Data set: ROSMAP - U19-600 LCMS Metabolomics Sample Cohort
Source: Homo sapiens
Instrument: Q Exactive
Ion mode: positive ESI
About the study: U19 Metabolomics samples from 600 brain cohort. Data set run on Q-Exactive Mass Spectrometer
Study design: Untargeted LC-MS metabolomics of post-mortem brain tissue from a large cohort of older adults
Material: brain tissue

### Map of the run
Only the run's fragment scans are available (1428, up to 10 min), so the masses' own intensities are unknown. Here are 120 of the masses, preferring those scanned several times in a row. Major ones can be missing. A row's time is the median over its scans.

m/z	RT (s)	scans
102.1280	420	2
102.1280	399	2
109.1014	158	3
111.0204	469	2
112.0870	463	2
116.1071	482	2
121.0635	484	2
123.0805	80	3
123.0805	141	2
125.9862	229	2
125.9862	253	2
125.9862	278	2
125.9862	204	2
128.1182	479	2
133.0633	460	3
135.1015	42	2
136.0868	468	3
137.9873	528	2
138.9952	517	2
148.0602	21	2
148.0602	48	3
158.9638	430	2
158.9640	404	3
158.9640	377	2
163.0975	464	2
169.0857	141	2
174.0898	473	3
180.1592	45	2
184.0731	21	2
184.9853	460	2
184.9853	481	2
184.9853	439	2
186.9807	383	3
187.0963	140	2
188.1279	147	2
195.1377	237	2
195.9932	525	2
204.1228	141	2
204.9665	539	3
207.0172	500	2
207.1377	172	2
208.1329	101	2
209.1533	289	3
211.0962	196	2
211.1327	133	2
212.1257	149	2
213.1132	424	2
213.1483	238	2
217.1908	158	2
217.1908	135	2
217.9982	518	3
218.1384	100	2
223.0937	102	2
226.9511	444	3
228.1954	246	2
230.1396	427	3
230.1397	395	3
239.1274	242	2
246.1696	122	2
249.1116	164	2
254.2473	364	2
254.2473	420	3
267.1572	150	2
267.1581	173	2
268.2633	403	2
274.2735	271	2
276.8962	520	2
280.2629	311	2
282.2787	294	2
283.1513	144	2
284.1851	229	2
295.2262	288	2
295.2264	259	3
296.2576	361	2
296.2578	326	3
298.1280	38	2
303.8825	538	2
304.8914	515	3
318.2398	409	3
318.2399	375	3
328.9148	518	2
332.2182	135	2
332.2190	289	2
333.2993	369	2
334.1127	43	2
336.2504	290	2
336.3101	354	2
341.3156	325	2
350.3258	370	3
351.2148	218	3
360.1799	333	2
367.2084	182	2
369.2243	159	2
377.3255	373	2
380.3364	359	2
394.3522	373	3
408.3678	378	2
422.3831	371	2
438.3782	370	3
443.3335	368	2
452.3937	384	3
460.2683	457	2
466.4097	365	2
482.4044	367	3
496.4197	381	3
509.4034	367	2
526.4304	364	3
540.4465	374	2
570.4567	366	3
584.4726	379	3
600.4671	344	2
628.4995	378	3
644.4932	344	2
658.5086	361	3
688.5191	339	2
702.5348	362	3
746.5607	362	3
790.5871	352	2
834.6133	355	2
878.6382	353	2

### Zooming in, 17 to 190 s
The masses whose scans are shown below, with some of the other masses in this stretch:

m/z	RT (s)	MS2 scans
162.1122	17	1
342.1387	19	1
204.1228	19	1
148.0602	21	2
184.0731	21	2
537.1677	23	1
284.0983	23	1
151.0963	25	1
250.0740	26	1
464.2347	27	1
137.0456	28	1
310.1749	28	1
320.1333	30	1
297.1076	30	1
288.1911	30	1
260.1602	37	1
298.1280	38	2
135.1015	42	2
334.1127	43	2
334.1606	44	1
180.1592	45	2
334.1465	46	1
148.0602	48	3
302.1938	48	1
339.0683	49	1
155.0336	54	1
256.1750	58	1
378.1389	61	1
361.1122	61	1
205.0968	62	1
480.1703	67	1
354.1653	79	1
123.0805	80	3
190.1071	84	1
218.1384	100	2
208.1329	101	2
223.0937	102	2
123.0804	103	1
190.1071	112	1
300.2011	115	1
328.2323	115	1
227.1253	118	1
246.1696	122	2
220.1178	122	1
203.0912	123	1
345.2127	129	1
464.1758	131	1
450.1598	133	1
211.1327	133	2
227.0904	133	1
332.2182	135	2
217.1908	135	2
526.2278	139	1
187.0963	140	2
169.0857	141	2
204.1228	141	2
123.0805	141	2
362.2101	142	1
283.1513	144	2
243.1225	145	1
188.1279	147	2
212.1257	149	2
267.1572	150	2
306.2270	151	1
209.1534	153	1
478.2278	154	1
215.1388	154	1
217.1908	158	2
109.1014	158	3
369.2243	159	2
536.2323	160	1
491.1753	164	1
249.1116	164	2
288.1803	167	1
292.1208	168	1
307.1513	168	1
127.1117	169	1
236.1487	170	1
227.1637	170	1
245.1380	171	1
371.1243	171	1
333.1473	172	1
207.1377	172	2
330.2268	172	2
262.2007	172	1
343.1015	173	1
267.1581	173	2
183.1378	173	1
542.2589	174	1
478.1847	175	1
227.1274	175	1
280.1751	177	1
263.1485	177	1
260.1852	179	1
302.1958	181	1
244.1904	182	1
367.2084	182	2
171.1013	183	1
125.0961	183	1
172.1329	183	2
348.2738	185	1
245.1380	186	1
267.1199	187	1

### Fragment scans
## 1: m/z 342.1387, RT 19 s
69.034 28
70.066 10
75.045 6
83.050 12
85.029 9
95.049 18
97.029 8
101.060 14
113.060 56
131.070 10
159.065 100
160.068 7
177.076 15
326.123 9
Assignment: Ion C12H24NO10+, likely [M+NH4]+ of C12H20O10; structure open. (p = 0.91).
Peak formulas, by exact mass: 69.034 = C4H5O+; 75.045 = C3H7O2+; 83.050 = C5H7O+; 85.029 = C4H5O2+; 95.049 = C6H7O+; 97.029 = C5H5O2+; 101.060 = C5H9O2+; 113.060 = C6H9O2+; 131.070 = C6H11O3+; 159.065 = C7H11O4+; 177.076 = C7H13O5+

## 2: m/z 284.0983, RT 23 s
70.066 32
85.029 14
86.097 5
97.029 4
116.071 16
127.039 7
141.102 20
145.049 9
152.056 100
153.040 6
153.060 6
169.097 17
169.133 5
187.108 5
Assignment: Ion C10H14N5O5+, likely [M+H]+ of C10H13N5O5; structure open. (p = 0.93). Class: Purine nucleosides.
Possible structures for C10H13N5O5 [M+H]+ (probability): Guanosine, Nc1nc2c(ncn2C2OC(CO)C(O)C2O)c(=O)[nH]1, p=0.17; Crotonoside, Nc1nc(O)nc2c1ncn2C1OC(CO)C(O)C1O, p=0.04; not listed, p=0.79
Peak formulas, by exact mass: 70.066 = C4H8N+; 85.029 = C4H5O2+; 97.029 = C5H5O2+; 116.071 = C5H10NO2+; 127.039 = C6H7O3+; 141.102 = C7H13N2O+; 145.049 = C6H9O4+; 152.056 = C5H6N5O+; 153.040 = C5H5N4O2+; 169.097 = C8H13N2O2+

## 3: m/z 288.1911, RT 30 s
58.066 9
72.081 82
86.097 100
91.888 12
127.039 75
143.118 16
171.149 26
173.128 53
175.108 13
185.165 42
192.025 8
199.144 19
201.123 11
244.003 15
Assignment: Ion C13H26N3O4+, likely [M+H]+ of C13H25N3O4; structure open. (p = 0.88). Class: Polypeptides. This scan alone may not settle the call.
Possible structures for C13H25N3O4 [M+H]+ (probability): Ile-Val-Gly, CCC(C)C(N)C(=O)NC(C(=O)NCC(=O)O)C(C)C, p=0.35; Val-Ile-Gly, CCC(C)C(NC(=O)C(N)C(C)C)C(=O)NCC(=O)O, p=0.03; not listed, p=0.62
Peak formulas, by exact mass: 58.066 = C3H8N+; 72.081 = C4H10N+; 86.097 = C5H12N+; 127.039 = C6H7O3+; 143.118 = C7H15N2O+; 171.149 = C9H19N2O+; 173.128 = C8H17N2O2+; 175.108 = C7H15N2O3+; 185.165 = C10H21N2O+; 199.144 = C10H19N2O2+ loss of C3H7NO2; 201.123 = C9H17N2O3+ loss of C4H9NO

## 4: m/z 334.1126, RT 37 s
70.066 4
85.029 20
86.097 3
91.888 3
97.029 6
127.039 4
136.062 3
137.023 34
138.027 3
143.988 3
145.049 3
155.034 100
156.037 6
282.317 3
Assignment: Ion C13H20NO9+, likely [M+NH4]+ of C13H16O9; structure open. (p = 0.98).
Possible structures for C13H16O9 [M+NH4]+ (probability): 2,3-dihydroxybenzoic acid 3-O-glucoside, O=C(O)c1cccc(OC2OC(CO)C(O)C(O)C2O)c1O, p=0.04; 2,5-dihydroxybenzoic acid 2-O-glucoside, O=C(O)c1cc(O)ccc1OC1OC(CO)C(O)C(O)C1O, p=0.03; gentisic acid 5-O-beta-glucoside, O=C(O)c1cc(OC2OC(CO)C(O)C(O)C2O)ccc1O, p=0.03; not listed, p=0.90
Peak formulas, by exact mass: 85.029 = C4H5O2+; 97.029 = C5H5O2+; 137.023 = C7H5O3+; 155.034 = C7H7O4+

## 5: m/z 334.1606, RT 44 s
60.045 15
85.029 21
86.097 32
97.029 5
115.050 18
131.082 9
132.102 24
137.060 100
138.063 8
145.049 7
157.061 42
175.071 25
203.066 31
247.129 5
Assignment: Ion C13H24N3O7+, likely [M+H]+ of C13H23N3O7; structure open. (p = 0.97). Class: Polypeptides.
Peak formulas, by exact mass: 60.045 = C2H6NO+; 85.029 = C4H5O2+; 86.097 = C5H12N+; 97.029 = C5H5O2+; 115.050 = C4H7N2O2+; 131.082 = C5H11N2O2+; 132.102 = C6H14NO2+; 137.060 = C8H9O2+; 145.049 = C6H9O4+; 157.061 = C6H9N2O3+; 175.071 = C6H11N2O4+; 203.066 = C7H11N2O5+; 247.129 = C10H19N2O5+ loss of C3H5NO2

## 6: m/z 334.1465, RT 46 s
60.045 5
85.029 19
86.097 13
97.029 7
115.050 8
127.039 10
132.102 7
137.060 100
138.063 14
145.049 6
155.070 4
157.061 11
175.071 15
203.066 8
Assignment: Low-mass fragments fit 157.061 C6H9N2O3+, 132.102 C6H14NO2+, 127.039 C6H7O3+, 115.050 C4H7N2O2+, 97.029 C5H5O2+, 86.097 C5H12N+, 85.029 C4H5O2+. Candidate ion formulas, none certain: C18H24NO3S+, score 0.36. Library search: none.

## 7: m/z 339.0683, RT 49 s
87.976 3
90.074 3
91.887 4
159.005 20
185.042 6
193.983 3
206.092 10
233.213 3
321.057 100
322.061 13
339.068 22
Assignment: Ion C13H16NaO9+, likely [M+Na]+ of C13H16O9; structure open. (p = 0.97).
Peak formulas, by exact mass: 159.005 = C7H4NaO3+; 185.042 = C6H10NaO5+; 321.057 = C13H14NaO8+ loss of H2O; 339.068 = C13H16NaO9+ (precursor)

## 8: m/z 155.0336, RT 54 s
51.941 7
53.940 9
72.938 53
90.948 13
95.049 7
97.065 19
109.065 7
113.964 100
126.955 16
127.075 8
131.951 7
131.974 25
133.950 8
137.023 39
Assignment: Ion C7H7O4+, likely [M+H]+ of C7H6O4; structure open. Some main peaks are unassigned, so the spectrum may be mixed.

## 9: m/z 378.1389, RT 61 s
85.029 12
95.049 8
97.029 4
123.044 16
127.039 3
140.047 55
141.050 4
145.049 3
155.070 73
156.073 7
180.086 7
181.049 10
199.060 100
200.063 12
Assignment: [M+NH4]+ of C15H20O10: Glucosyringic acid, COc1cc(C(=O)O)cc(OC)c1OC1OC(CO)C(O)C(O)C1O, or an isomer much like it. (p = 0.94). Class: Tannins.
Possible structures for C15H20O10 [M+NH4]+ (probability): Glucosyringic acid, COc1cc(C(=O)O)cc(OC)c1OC1OC(CO)C(O)C(O)C1O, p=0.40; Benzoic acid + 1O, 2MeO, O-Hex, COc1cc(C(=O)OC2OC(CO)C(O)C(O)C2O)cc(OC)c1O, p=0.12; not listed, p=0.48
Peak formulas, by exact mass: 85.029 = C4H5O2+; 95.049 = C6H7O+; 123.044 = C7H7O2+; 140.047 = C7H8O3+•; 155.070 = C8H11O3+; 180.086 = C6H14NO5+; 181.049 = C9H9O4+; 199.060 = C9H11O5+

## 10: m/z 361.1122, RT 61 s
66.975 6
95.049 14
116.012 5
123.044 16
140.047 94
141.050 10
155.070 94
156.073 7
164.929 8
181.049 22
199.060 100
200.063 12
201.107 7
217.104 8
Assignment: Comes out with scan 9, and together they fit one molecule, C15H20O10, as [M+NH4]+ there and [M+H]+ here. So this ion is probably C15H21O10+.
Peak formulas, by exact mass: 95.049 = C6H7O+; 123.044 = C7H7O2+; 140.047 = C7H8O3+•; 155.070 = C8H11O3+; 181.049 = C9H9O4+; 199.060 = C9H11O5+

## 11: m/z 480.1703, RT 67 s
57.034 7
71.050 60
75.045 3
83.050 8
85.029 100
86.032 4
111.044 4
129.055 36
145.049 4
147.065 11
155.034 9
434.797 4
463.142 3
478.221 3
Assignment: Ion C19H30NO13+, likely [M+NH4]+ of C19H26O13; structure open. (p = 0.99).
Peak formulas, by exact mass: 57.034 = C3H5O+; 71.050 = C4H7O+; 83.050 = C5H7O+; 85.029 = C4H5O2+; 129.055 = C6H9O3+; 147.065 = C6H11O4+; 155.034 = C7H7O4+

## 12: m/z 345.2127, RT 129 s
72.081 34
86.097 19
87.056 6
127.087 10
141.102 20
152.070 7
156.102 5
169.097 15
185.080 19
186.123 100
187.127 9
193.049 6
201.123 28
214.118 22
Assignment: Ion C15H29N4O5+, likely [M+H]+ of C15H28N4O5; structure open. (p = 0.94).
Peak formulas, by exact mass: 72.081 = C4H10N+; 86.097 = C5H12N+; 87.056 = C3H7N2O+; 127.087 = C6H11N2O+; 141.102 = C7H13N2O+; 152.070 = C8H10NO2+; 156.102 = C8H14NO2+; 169.097 = C8H13N2O2+; 185.080 = C9H13O4+; 186.123 = C8H16N3O2+; 201.123 = C9H17N2O3+; 214.118 = C9H16N3O3+

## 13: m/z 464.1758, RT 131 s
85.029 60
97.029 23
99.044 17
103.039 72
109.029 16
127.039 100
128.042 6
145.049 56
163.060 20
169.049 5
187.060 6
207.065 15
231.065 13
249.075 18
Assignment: Ion formula C19H30NO12+; adduct and structure open. (p = 1.00).
Peak formulas, by exact mass: 85.029 = C4H5O2+; 97.029 = C5H5O2+; 99.044 = C5H7O2+; 103.039 = C4H7O3+; 109.029 = C6H5O2+; 127.039 = C6H7O3+; 145.049 = C6H9O4+; 163.060 = C6H11O5+; 169.049 = C8H9O4+; 187.060 = C8H11O5+; 207.065 = C11H11O4+; 231.065 = C13H11O4+; 249.075 = C13H13O5+

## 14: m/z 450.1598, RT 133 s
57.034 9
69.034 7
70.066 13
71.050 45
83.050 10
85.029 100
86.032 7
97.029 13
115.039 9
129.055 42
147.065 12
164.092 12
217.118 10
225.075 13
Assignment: Ion C18H28NO12+, likely [M+NH4]+ of C18H24O12; structure open. (p = 0.98). Class: Organooxygen compounds.
Peak formulas, by exact mass: 57.034 = C3H5O+; 69.034 = C4H5O+; 71.050 = C4H7O+; 83.050 = C5H7O+; 85.029 = C4H5O2+; 97.029 = C5H5O2+; 115.039 = C5H7O3+; 129.055 = C6H9O3+; 147.065 = C6H11O4+; 164.092 = C6H14NO4+; 225.075 = C11H13O5+

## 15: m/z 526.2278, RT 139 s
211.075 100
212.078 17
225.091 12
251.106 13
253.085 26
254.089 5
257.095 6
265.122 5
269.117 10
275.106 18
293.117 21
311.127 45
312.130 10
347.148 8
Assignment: Ion C25H36NO11+, likely [M+NH4]+ of C25H32O11; structure open. (p = 0.95). Class: Diarylheptanoids.
Peak formulas, by exact mass: 211.075 = C14H11O2+; 225.091 = C15H13O2+; 251.106 = C17H15O2+; 253.085 = C16H13O3+; 257.095 = C19H13O+; 265.122 = C18H17O2+; 269.117 = C17H17O3+; 275.106 = C19H15O2+; 347.148 = C19H23O6+

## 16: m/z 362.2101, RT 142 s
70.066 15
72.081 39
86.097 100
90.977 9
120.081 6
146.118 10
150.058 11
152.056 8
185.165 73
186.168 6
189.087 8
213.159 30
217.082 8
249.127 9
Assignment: Ion C16H32N3O4S+, likely [M+H]+ of C16H31N3O4S; structure open. (p = 0.96). Class: Polypeptides.
Possible structures for C16H31N3O4S [M+H]+ (probability): Ile-Val-Met, CCC(C)C(N)C(=O)NC(C(=O)NC(CCSC)C(=O)O)C(C)C, p=0.19; Leu-Val-Met, CSCCC(NC(=O)C(NC(=O)C(N)CC(C)C)C(C)C)C(=O)O, p=0.05; Val-Ile-Met, CCC(C)C(NC(=O)C(N)C(C)C)C(=O)NC(CCSC)C(=O)O, p=0.04; not listed, p=0.72
Peak formulas, by exact mass: 70.066 = C4H8N+; 72.081 = C4H10N+; 86.097 = C5H12N+; 120.081 = C8H10N+; 146.118 = C7H16NO2+; 150.058 = C5H12NO2S+; 185.165 = C10H21N2O+; 189.087 = C7H13N2O4+; 213.159 = C11H21N2O2+; 249.127 = C10H21N2O3S+

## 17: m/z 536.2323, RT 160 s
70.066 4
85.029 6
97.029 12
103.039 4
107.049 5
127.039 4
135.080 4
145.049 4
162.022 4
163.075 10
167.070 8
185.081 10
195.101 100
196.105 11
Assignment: Ion C23H38NO13+, likely [M+NH4]+ of C23H34O13; structure open. (p = 0.96).
Peak formulas, by exact mass: 85.029 = C4H5O2+; 97.029 = C5H5O2+; 103.039 = C4H7O3+; 107.049 = C7H7O+; 127.039 = C6H7O3+; 135.080 = C9H11O+; 163.075 = C10H11O2+; 167.070 = C9H11O3+; 185.081 = C9H13O4+; 195.101 = C11H15O3+

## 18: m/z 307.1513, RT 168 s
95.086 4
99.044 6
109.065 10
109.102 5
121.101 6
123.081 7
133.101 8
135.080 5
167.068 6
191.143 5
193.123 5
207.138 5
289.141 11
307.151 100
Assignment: Ion C15H24NaO5+, likely [M+Na]+ of C15H24O5; structure open. (p = 0.96). Class: Prenol lipids.
Possible structures for C15H24O5 [M+Na]+ (probability): Dihydroartemisinin, CC1CCC2C(C)C(O)OC3OC4(C)CCC1C32OO4, p=0.31; CC1COC2OC3(C)CC(O)C4C(C)CCC1C24OO3, p=0.04; CC1CCC2C(C)C(O)OC3OC4(C)OC32C1CC4O, p=0.03; not listed, p=0.62
Peak formulas, by exact mass: 95.086 = C7H11+; 99.044 = C5H7O2+; 109.065 = C7H9O+; 109.102 = C8H13+; 121.101 = C9H13+; 123.081 = C8H11O+; 133.101 = C10H13+; 135.080 = C9H11O+; 167.068 = C7H12NaO3+; 191.143 = C13H19O+; 193.123 = C12H17O2+; 207.138 = C13H19O2+; 289.141 = C15H22NaO4+ loss of H2O; 307.151 = C15H24NaO5+ (precursor)

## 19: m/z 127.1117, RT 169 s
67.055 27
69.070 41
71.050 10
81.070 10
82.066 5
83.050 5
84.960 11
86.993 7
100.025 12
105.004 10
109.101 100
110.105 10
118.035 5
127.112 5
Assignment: Ion formula C8H15O+; adduct and structure open. (p = 1.00).
Possible structures for C8H14O [M+H]+ (probability): sulcatone, CC(=O)CCC=C(C)C, p=0.17; 5-Octen-2-one, CCC=CCCC(C)=O, p=0.05; 5-Methyl-5-hepten-2-one, CC=C(C)CCC(C)=O, p=0.05; not listed, p=0.73
Peak formulas, by exact mass: 67.055 = C5H7+ loss of C3H8O; 69.070 = C5H9+ loss of C3H6O; 71.050 = C4H7O+ loss of C4H8; 81.070 = C6H9+ loss of C2H6O; 83.050 = C5H7O+ loss of C3H8; 109.101 = C8H13+ loss of H2O; 127.112 = C8H15O+ (precursor)

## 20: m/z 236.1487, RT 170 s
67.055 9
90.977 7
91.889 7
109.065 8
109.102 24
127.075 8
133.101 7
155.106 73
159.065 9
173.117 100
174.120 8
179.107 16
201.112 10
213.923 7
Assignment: Ion C10H22NO5+, likely [M+NH4]+ of C10H18O5; structure open. (p = 0.93).
Possible structures for C10H18O5 [M+NH4]+ (probability): 2-Hydroxydecanedioic acid, O=C(O)CCCCCCCC(O)C(=O)O, p=0.32; not listed, p=0.68
Peak formulas, by exact mass: 67.055 = C5H7+; 109.065 = C7H9O+; 109.102 = C8H13+; 127.075 = C7H11O2+; 155.106 = C9H15O2+; 159.065 = C7H11O4+; 173.117 = C9H17O3+ loss of CH5NO2; 201.112 = C10H17O4+ loss of H2O + NH3

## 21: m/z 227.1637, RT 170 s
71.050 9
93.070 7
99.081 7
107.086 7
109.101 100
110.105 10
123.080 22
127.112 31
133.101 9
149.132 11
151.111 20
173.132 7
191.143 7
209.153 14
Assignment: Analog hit: 6-[(2Z)-pent-2-en-1-yl]oxan-2-one | CCC=CCC1CCCC(=O)O1 | [M+H]+ | delta +58.0419 | +C3H6O. That gives C13H22O3 ([M+H]+). The scaffold is a hypothesis.
Peak formulas, by exact mass: 71.050 = C4H7O+; 93.070 = C7H9+; 107.086 = C8H11+; 109.101 = C8H13+; 123.080 = C8H11O+; 127.112 = C8H15O+; 133.101 = C10H13+; 151.111 = C10H15O+ loss of C3H8O2; 191.143 = C13H19O+ loss of 2 H2O; 209.153 = C13H21O2+ loss of H2O

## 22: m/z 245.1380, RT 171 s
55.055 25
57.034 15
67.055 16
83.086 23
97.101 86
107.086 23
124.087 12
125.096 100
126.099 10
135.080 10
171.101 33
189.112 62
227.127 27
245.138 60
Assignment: Ion formula C12H21O5+; adduct and structure open. (p = 0.99).
Peak formulas, by exact mass: 55.055 = C4H7+; 57.034 = C3H5O+; 67.055 = C5H7+; 83.086 = C6H11+; 97.101 = C7H13+; 107.086 = C8H11+; 125.096 = C8H13O+; 135.080 = C9H11O+; 171.101 = C9H15O3+ loss of C3H6O2; 189.112 = C9H17O4+ loss of C3H4O; 227.127 = C12H19O4+ loss of H2O; 245.138 = C12H21O5+ (precursor)

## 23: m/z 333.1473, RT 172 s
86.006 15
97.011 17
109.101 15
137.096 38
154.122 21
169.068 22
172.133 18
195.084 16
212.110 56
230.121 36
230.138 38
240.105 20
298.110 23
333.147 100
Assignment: Ion C14H25N2O5S+, likely [M+H]+ of C14H24N2O5S; structure open. (p = 0.91). Class: Carboxylic acids and derivatives.
Possible structures for C14H24N2O5S [M+H]+ (probability): O=C(O)CCCCCCCC1NC(C(=O)NCC(=O)O)CS1 (in silico), p=0.17; not listed, p=0.83
Peak formulas, by exact mass: 86.006 = C3H4NS+; 97.011 = C5H5S+; 109.101 = C8H13+; 137.096 = C9H13O+; 154.122 = C9H16NO+; 169.068 = C9H13OS+; 172.133 = C9H18NO2+; 195.084 = C11H15OS+; 212.110 = C11H18NOS+; 230.121 = C11H20NO2S+; 230.138 = C11H20NO4+; 240.105 = C12H18NO2S+ loss of C2H7NO3; 298.110 = C14H20NO4S+ loss of H2O + NH3; 333.147 = C14H25N2O5S+ (precursor)

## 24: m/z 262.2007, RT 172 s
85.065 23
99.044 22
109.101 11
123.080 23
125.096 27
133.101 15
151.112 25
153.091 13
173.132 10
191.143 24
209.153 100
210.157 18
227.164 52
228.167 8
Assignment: Ion C13H28NO4+, likely [M+NH4]+ of C13H24O4; structure open. (p = 0.94).
Peak formulas, by exact mass: 85.065 = C5H9O+; 99.044 = C5H7O2+; 109.101 = C8H13+; 123.080 = C8H11O+; 125.096 = C8H13O+; 133.101 = C10H13+; 151.112 = C10H15O+; 173.132 = C13H17+; 191.143 = C13H19O+; 209.153 = C13H21O2+ loss of 2 H2O + NH3; 227.164 = C13H23O3+ loss of H2O + NH3

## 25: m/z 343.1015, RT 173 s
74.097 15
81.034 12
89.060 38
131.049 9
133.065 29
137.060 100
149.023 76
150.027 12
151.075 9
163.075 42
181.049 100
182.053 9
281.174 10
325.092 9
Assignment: Ion formula C15H19O9+; adduct and structure open. (p = 0.97).
Peak formulas, by exact mass: 81.034 = C5H5O+; 89.060 = C4H9O2+; 131.049 = C9H7O+; 133.065 = C9H9O+; 137.060 = C8H9O2+; 149.023 = C8H5O3+; 151.075 = C9H11O2+; 163.075 = C10H11O2+; 181.049 = C9H9O4+; 325.092 = C15H17O8+ loss of H2O

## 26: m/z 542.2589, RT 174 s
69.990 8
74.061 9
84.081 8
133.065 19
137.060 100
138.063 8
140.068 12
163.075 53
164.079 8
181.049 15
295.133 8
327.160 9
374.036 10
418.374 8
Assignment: Ion C26H40NO11+, likely [M+NH4]+ of C26H36O11; structure open. (p = 0.92). Class: Lignan glycosides.
Possible structures for C26H36O11 [M+NH4]+ (probability): Secoisolariciresinol monoglucoside, COc1cc(CC(CO)C(COC2OC(CO)C(O)C(O)C2O)Cc2ccc(O)c(OC)c2)ccc1O, p=0.53; COc1cc(CC(CO)C(CO)Cc2ccc(OC3OC(CO)C(O)C(O)C3O)c(OC)c2)ccc1O, p=0.10; not listed, p=0.37
Peak formulas, by exact mass: 133.065 = C9H9O+; 137.060 = C8H9O2+; 163.075 = C10H11O2+; 181.049 = C9H9O4+; 295.133 = C19H19O3+

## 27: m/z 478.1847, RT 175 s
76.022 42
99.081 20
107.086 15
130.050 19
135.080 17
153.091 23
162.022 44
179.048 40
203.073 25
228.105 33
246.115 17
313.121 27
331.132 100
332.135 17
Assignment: Ion C19H32N3O9S+, likely [M+H]+ of C19H31N3O9S; structure open. (p = 0.98). Class: Carboxylic acids and derivatives.
Possible structures for C19H31N3O9S [M+H]+ (probability): CCCCCC(=O)C(CC(=O)O)SCC(NC(=O)CCC(N)C(=O)O)C(=O)NCC(=O)O (in silico), p=0.05; NC(CCC(=O)NC(CSC1CC(=O)OC1CCCCCO)C(=O)NCC(=O)O)C(=O)O (in silico), p=0.04; CCCCCC(=O)CC(SCC(NC(=O)CCC(N)C(=O)O)C(=O)NCC(=O)O)C(=O)O (in silico), p=0.03; not listed, p=0.88
Peak formulas, by exact mass: 76.022 = C2H6NS+; 99.081 = C6H11O+; 107.086 = C8H11+; 130.050 = C5H8NO3+; 135.080 = C9H11O+; 153.091 = C9H13O2+; 162.022 = C5H8NO3S+; 179.048 = C5H11N2O3S+; 203.073 = C9H15O3S+; 228.105 = C11H18NO2S+; 246.115 = C11H20NO3S+; 313.121 = C14H21N2O4S+; 331.132 = C14H23N2O5S+

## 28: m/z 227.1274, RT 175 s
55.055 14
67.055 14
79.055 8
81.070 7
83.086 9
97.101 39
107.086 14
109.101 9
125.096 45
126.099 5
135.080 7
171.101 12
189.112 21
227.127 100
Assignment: Ion formula C12H19O4+; adduct and structure open. (p = 1.00).
Peak formulas, by exact mass: 55.055 = C4H7+; 67.055 = C5H7+; 79.055 = C6H7+; 81.070 = C6H9+; 83.086 = C6H11+; 97.101 = C7H13+; 107.086 = C8H11+; 109.101 = C8H13+; 125.096 = C8H13O+; 135.080 = C9H11O+ loss of C3H8O3; 171.101 = C9H15O3+ loss of C3H4O; 189.112 = C9H17O4+ loss of C3H2; 227.127 = C12H19O4+ (precursor)

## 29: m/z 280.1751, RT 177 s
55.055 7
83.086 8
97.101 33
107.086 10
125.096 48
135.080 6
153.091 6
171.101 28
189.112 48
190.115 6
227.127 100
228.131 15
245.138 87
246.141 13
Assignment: Ion C12H26NO6+, likely [M+NH4]+ of C12H22O6; structure open. (p = 1.00).
Peak formulas, by exact mass: 55.055 = C4H7+; 83.086 = C6H11+; 97.101 = C7H13+; 107.086 = C8H11+; 125.096 = C8H13O+; 135.080 = C9H11O+; 153.091 = C9H13O2+; 171.101 = C9H15O3+; 189.112 = C9H17O4+ loss of C3H9NO2; 227.127 = C12H19O4+ loss of 2 H2O + NH3; 245.138 = C12H21O5+ loss of H2O + NH3

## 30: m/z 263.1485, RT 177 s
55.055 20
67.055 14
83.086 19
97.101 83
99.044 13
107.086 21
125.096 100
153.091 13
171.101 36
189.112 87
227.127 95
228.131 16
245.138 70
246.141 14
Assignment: Appears at about the same time as scan 29, and together they fit one molecule, C12H22O6, as [M+NH4]+ there and [M+H]+ here. Tentative: MG 9:1;O2 (C12H22O6, [M+H]+).
Peak formulas, by exact mass: 55.055 = C4H7+; 67.055 = C5H7+; 83.086 = C6H11+; 97.101 = C7H13+; 107.086 = C8H11+; 125.096 = C8H13O+; 153.091 = C9H13O2+; 171.101 = C9H15O3+ loss of C3H8O3; 189.112 = C9H17O4+ loss of C3H6O2; 227.127 = C12H19O4+ loss of 2 H2O; 245.138 = C12H21O5+ loss of H2O

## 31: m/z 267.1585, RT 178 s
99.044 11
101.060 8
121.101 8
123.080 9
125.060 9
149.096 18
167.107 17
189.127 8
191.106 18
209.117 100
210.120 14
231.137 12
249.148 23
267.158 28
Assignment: Ion formula C15H23O4+; adduct and structure open. (p = 1.00).
Peak formulas, by exact mass: 99.044 = C5H7O2+; 101.060 = C5H9O2+; 121.101 = C9H13+; 123.080 = C8H11O+; 125.060 = C7H9O2+; 149.096 = C10H13O+; 167.107 = C10H15O2+; 189.127 = C13H17O+ loss of C2H6O3; 191.106 = C12H15O2+ loss of C3H8O2; 209.117 = C12H17O3+ loss of C3H6O; 231.137 = C15H19O2+ loss of 2 H2O; 249.148 = C15H21O3+ loss of H2O; 267.158 = C15H23O4+ (precursor)

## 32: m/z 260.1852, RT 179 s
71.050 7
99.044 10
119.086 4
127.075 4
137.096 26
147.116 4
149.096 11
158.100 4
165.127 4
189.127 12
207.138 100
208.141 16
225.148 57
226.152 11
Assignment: Ion C13H26NO4+, likely [M+NH4]+ of C13H22O4; structure open. (p = 0.99).
Peak formulas, by exact mass: 71.050 = C4H7O+; 99.044 = C5H7O2+; 119.086 = C9H11+; 137.096 = C9H13O+; 149.096 = C10H13O+; 189.127 = C13H17O+; 207.138 = C13H19O2+ loss of 2 H2O + NH3; 225.148 = C13H21O3+ loss of H2O + NH3

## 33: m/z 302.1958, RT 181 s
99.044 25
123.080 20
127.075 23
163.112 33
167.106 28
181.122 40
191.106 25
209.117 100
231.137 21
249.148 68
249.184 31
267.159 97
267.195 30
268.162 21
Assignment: Ion C15H28NO5+, likely [M+NH4]+ of C15H24O5; structure open. (p = 0.95).
Peak formulas, by exact mass: 99.044 = C5H7O2+; 123.080 = C8H11O+; 127.075 = C7H11O2+; 163.112 = C11H15O+; 167.106 = C10H15O2+; 181.122 = C11H17O2+; 191.106 = C12H15O2+; 209.117 = C12H17O3+; 249.148 = C15H21O3+ loss of 2 H2O + NH3; 267.159 = C15H23O4+ loss of H2O + NH3

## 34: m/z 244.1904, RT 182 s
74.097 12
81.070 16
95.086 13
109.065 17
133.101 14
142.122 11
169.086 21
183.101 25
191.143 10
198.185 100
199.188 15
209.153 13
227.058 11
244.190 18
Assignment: Ion formula C13H26NO3+; adduct and structure open. (p = 0.99).
Peak formulas, by exact mass: 74.097 = C4H12N+; 81.070 = C6H9+; 95.086 = C7H11+; 109.065 = C7H9O+; 133.101 = C10H13+; 142.122 = C8H16NO+; 191.143 = C13H19O+ loss of 2 H2O + NH3; 198.185 = C12H24NO+ loss of CH2O2; 209.153 = C13H21O2+ loss of H2O + NH3; 244.190 = C13H26NO3+ (precursor)

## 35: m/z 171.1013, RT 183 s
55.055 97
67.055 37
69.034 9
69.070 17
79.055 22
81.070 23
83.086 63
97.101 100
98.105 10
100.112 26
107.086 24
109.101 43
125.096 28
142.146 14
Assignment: Ion C9H15O3+, likely [M+H]+ of C9H14O3; structure open. (p = 0.75).
Peak formulas, by exact mass: 55.055 = C4H7+; 67.055 = C5H7+; 69.034 = C4H5O+; 69.070 = C5H9+; 79.055 = C6H7+ loss of C3H8O3; 81.070 = C6H9+ loss of C3H6O3; 83.086 = C6H11+ loss of C3H4O3; 97.101 = C7H13+ loss of C2H2O3; 107.086 = C8H11+ loss of CH2O2 + H2O; 109.101 = C8H13+ loss of CH2O3; 125.096 = C8H13O+ loss of CH2O2

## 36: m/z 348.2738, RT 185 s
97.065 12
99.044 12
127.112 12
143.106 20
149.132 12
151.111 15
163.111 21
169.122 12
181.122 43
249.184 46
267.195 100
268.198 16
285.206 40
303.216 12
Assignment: Ion C18H38NO5+, likely [M+NH4]+ of C18H34O5; structure open. (p = 0.92).
Peak formulas, by exact mass: 97.065 = C6H9O+; 99.044 = C5H7O2+; 127.112 = C8H15O+; 143.106 = C8H15O2+; 149.132 = C11H17+; 151.111 = C10H15O+; 163.111 = C11H15O+; 169.122 = C10H17O2+; 181.122 = C11H17O2+; 249.184 = C16H25O2+; 267.195 = C16H27O3+; 285.206 = C16H29O4+; 303.216 = C16H31O5+ loss of C2H7N

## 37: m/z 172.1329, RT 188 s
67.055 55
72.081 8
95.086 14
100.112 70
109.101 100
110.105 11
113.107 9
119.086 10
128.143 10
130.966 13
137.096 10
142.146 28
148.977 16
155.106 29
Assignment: Ion formula C9H18NO2+; adduct and structure open. (p = 1.00).
Peak formulas, by exact mass: 67.055 = C5H7+; 95.086 = C7H11+ loss of C2H7NO2; 109.101 = C8H13+ loss of CH5NO2; 119.086 = C9H11+ loss of 2 H2O + NH3; 137.096 = C9H13O+ loss of H2O + NH3; 155.106 = C9H15O2+ loss of NH3

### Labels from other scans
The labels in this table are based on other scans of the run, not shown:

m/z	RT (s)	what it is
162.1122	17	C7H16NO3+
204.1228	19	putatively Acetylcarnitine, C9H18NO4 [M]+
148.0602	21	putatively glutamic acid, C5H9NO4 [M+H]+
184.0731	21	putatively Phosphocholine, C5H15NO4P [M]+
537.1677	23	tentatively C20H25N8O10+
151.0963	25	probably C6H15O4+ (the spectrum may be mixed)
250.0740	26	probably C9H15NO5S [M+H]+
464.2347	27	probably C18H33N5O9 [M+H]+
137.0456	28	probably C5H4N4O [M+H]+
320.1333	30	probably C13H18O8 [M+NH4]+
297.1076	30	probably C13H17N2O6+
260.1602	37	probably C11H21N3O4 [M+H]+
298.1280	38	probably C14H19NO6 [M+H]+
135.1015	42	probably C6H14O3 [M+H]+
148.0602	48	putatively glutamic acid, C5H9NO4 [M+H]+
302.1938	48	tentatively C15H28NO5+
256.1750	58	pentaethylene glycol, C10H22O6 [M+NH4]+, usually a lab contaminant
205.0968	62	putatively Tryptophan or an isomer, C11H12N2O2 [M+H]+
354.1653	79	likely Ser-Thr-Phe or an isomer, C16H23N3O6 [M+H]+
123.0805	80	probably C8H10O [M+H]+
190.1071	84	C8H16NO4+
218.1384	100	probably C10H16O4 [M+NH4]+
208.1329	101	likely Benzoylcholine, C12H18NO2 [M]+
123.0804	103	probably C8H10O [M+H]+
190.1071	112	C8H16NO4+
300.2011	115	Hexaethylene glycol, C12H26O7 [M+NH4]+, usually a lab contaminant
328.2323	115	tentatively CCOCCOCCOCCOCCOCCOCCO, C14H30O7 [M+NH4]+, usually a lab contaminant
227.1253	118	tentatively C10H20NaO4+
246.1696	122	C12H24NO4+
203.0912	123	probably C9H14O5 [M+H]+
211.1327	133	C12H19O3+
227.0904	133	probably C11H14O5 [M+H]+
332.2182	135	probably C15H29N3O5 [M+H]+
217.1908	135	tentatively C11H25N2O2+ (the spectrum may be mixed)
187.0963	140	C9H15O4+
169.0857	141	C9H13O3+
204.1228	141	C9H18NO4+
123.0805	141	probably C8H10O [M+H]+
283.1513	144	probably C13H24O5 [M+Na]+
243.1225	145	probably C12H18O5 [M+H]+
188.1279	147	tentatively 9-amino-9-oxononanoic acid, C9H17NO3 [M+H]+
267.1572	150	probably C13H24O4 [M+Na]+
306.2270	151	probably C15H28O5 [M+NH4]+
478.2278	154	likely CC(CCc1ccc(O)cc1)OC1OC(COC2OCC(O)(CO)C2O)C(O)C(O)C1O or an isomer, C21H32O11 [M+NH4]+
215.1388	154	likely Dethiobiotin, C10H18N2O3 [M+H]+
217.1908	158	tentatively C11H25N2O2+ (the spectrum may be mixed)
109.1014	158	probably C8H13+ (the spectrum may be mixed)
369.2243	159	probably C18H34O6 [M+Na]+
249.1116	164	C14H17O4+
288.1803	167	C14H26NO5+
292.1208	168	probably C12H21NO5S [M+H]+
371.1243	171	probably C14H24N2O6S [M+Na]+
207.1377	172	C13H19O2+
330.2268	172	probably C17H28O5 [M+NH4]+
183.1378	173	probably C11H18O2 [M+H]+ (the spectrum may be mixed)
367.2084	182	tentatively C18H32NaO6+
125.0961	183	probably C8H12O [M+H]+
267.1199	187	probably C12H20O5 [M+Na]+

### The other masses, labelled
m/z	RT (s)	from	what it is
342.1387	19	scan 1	probably C12H20O10 [M+NH4]+
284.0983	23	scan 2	probably C10H13N5O5 [M+H]+
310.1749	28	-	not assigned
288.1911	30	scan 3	probably C13H25N3O4 [M+H]+
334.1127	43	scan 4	probably C13H16O9 [M+NH4]+
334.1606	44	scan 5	probably C13H23N3O7 [M+H]+
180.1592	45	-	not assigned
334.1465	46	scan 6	not assigned
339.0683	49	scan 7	probably C13H16O9 [M+Na]+
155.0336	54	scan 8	probably C7H6O4 [M+H]+ (the spectrum may be mixed)
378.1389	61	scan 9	Glucosyringic acid or an isomer, C15H20O10 [M+NH4]+
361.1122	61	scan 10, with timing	probably [M+H]+ of the molecule that gives 378.1389 (Glucosyringic acid or an isomer)
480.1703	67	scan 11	probably C19H26O13 [M+NH4]+
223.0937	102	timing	probably [M+Na]+ of the molecule that gives 218.1384 (C10H16O4)
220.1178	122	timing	probably [M+NH4]+ of the molecule that gives 203.0912 (C9H14O5)
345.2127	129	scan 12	probably C15H28N4O5 [M+H]+
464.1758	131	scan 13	C19H30NO12+
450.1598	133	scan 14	probably C18H24O12 [M+NH4]+
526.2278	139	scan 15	probably C25H32O11 [M+NH4]+
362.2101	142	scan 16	probably C16H31N3O4S [M+H]+
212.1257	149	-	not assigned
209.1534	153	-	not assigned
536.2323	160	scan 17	probably C23H34O13 [M+NH4]+
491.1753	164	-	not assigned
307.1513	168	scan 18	probably C15H24O5 [M+Na]+
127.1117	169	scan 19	C8H15O+
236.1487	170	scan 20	probably C10H18O5 [M+NH4]+
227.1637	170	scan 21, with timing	probably [M+H-H2O]+ of the molecule that gives 262.2007 (C13H24O4)
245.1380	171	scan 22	C12H21O5+
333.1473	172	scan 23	probably C14H24N2O5S [M+H]+
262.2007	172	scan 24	probably C13H24O4 [M+NH4]+
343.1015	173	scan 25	C15H19O9+
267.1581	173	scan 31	C15H23O4+
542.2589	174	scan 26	probably C26H36O11 [M+NH4]+
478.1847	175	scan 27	probably C19H31N3O9S [M+H]+
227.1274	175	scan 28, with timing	probably [M+H-2H2O]+ of the molecule that gives 263.1485 (tentatively MG 9:1;O2 or an isomer)
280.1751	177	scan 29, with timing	probably [M+NH4]+ of the molecule that gives 263.1485 (tentatively MG 9:1;O2 or an isomer)
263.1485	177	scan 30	tentatively MG 9:1;O2 or an isomer, C12H22O6 [M+H]+
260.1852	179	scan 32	probably C13H22O4 [M+NH4]+
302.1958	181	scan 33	probably C15H24O5 [M+NH4]+
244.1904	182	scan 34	C13H26NO3+
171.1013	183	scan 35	probably C9H14O3 [M+H]+
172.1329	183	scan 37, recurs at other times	C9H18NO2+ (perhaps background, or a peak's tail)
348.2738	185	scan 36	probably C18H34O5 [M+NH4]+
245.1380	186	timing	probably [M+H]+ of the molecule that gives 267.1199 (C12H20O5)

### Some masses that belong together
- At 61 s, 2 masses probably come from one molecule, Glucosyringic acid or an isomer (C15H20O10): 378.1389 [M+NH4]+ and 361.1122 [M+H]+.
- At 100 s, 2 masses probably come from one molecule, C10H16O4: 218.1384 [M+NH4]+ and 223.0937 [M+Na]+.
- At 123 s, 2 masses probably come from one molecule, C9H14O5: 203.0912 [M+H]+ and 220.1178 [M+NH4]+.
- At 172 s, 2 masses probably come from one molecule, C13H24O4: 262.2007 [M+NH4]+ and 227.1637 [M+H-H2O]+.
- At 177 s, 3 masses probably come from one molecule, tentatively MG 9:1;O2 or an isomer (C12H22O6): 263.1485 [M+H]+, 280.1751 [M+NH4]+ and 227.1274 [M+H-2H2O]+.
- At 187 s, 2 masses probably come from one molecule, C12H20O5: 267.1199 [M+Na]+ and 245.1380 [M+H]+.